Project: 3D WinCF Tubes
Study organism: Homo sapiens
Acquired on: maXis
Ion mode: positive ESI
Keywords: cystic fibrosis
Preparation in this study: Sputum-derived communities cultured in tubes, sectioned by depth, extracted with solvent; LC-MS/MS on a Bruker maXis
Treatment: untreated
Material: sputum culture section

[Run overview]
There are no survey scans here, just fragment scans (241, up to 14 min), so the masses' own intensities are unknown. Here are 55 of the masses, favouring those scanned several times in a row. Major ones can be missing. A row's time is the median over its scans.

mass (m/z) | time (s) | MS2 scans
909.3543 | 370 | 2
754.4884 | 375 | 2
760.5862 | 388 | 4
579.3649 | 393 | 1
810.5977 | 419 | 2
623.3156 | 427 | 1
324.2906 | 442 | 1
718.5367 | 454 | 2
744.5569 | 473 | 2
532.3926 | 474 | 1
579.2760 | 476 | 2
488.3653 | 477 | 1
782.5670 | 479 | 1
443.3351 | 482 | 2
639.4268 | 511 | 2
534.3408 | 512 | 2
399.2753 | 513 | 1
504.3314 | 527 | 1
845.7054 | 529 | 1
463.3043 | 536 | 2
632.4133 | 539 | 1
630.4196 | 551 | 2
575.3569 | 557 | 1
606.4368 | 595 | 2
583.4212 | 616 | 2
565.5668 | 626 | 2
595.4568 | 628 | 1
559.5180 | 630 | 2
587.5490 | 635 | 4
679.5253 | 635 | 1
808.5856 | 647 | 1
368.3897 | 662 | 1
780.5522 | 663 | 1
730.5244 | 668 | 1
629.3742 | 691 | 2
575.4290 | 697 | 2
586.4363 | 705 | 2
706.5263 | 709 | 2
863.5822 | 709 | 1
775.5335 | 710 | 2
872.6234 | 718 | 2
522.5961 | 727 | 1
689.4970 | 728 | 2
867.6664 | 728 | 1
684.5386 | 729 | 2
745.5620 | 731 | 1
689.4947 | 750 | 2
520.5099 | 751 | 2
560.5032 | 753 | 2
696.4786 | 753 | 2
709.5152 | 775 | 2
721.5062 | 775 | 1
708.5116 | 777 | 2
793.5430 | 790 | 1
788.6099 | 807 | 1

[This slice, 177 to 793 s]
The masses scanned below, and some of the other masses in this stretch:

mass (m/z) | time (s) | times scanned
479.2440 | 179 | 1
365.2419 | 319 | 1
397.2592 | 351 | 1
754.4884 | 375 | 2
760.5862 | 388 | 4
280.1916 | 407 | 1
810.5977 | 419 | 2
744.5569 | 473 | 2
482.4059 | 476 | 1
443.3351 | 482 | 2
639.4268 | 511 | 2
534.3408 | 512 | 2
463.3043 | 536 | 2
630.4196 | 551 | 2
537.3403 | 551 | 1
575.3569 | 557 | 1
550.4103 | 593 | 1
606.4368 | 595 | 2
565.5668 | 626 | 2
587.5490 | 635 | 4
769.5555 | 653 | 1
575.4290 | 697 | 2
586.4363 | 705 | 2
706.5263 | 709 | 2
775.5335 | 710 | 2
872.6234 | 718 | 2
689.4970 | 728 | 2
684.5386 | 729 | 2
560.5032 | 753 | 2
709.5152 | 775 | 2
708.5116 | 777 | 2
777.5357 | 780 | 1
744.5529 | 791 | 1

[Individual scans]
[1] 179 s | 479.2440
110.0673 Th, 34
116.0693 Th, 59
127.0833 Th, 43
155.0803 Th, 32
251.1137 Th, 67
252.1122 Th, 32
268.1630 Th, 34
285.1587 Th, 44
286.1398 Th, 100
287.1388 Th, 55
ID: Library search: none. No formula scored well. Small ions: 116.0693 C5H10NO2+.

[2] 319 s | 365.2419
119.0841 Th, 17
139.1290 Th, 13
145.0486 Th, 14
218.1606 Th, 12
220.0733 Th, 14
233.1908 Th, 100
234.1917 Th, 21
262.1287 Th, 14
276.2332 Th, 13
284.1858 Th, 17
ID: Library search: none. Formula candidates: C20H33N2O4+, score 0.14.

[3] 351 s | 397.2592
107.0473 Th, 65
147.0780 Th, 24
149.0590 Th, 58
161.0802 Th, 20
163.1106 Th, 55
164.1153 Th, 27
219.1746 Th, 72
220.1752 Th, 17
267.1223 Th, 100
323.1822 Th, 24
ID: Peaks explained: 267.1223 C14H19O5+, 219.1746 C15H23O+. [M+H]+ of C22H36O6; best candidate, uncertain: CC(C)(C)c1cc(CCC(=O)OCC(CO)(CO)CO)cc(C(C)(C)C)c1O.
Chance of each structure for C22H36O6 [M+H]+: CC(C)(C)c1cc(CCC(=O)OCC(CO)(CO)CO)cc(C(C)(C)C)c1O, p=68%; not listed, p=32%

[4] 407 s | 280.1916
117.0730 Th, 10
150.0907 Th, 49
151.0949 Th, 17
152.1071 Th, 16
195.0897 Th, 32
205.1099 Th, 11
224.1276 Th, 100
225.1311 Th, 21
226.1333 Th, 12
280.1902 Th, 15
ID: Ion C16H26NO3+, likely [M+H]+ of C16H25NO3; structure open.

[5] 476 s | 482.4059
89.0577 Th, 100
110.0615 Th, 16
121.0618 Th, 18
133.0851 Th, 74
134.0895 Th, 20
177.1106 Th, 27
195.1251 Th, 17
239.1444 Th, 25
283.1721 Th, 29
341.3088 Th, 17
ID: Ion formula probably C25H56NO7+. This spectrum alone may not be enough to confirm it. Some main peaks are unassigned, so the spectrum may be mixed.

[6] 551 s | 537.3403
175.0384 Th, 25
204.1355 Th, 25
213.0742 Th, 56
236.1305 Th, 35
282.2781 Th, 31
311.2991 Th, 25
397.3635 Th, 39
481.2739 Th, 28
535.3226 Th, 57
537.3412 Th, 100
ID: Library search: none. No formula scored well. Neutral losses: C4H8 to 481.2739.

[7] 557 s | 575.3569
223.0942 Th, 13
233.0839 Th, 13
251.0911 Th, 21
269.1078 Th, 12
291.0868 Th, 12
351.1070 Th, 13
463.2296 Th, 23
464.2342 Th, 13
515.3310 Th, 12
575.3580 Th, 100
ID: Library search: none. No formula scored well. Neutral losses: C2H4O2 to 515.3310.

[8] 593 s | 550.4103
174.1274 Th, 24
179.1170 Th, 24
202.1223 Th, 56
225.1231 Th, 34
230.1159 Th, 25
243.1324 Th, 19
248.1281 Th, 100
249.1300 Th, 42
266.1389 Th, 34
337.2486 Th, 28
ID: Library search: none. No formula scored well. Small ions: 174.1274 C12H16N+.

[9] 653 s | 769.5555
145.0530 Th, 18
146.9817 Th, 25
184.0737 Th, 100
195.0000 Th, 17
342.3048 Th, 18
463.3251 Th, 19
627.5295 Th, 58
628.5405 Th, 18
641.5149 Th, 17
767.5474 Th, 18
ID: Ion formula probably C43H79NO8P+. The selected precursor is its M+1 isotope peak.

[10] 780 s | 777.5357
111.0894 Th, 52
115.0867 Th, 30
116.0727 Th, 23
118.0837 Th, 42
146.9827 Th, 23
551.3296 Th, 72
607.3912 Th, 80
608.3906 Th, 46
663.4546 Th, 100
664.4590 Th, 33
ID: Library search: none. No formula scored well. Small ions: 115.0867 C5H11N2O+.

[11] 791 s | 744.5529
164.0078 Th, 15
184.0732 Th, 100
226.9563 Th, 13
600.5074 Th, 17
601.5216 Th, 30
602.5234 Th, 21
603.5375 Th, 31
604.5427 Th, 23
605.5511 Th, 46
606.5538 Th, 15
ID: Ion formula probably C41H79NO8P+. Class: Glycerophospholipids.

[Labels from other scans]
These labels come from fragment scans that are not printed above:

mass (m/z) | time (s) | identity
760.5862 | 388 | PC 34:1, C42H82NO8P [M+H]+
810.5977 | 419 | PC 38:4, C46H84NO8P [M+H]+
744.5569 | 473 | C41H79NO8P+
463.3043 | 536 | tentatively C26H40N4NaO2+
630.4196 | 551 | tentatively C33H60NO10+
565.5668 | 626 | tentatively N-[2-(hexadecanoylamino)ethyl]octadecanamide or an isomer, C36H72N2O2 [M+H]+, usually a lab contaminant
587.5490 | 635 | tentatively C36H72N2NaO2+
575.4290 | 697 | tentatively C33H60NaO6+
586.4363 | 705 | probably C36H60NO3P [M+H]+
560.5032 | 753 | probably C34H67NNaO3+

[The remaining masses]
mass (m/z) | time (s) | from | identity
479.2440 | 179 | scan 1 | not assigned
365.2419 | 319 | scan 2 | not assigned
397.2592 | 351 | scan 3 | tentatively CC(C)(C)c1cc(CCC(=O)OCC(CO)(CO)CO)cc(C(C)(C)C)c1O, C22H36O6 [M+H]+, usually a lab contaminant
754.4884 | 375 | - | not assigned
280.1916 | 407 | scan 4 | probably C16H25NO3 [M+H]+
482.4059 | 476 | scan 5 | tentatively C25H56NO7+ (the spectrum may be mixed)
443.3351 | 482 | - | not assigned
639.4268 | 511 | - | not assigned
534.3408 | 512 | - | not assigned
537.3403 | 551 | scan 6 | not assigned
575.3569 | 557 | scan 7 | not assigned
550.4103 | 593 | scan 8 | not assigned
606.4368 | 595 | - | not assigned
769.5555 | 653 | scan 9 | perhaps an isotope peak of C43H79NO8P+
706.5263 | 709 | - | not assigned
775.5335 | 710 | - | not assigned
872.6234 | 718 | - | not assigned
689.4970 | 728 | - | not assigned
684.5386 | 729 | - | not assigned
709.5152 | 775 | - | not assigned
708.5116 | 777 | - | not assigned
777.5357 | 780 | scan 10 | not assigned
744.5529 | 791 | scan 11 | tentatively C41H79NO8P+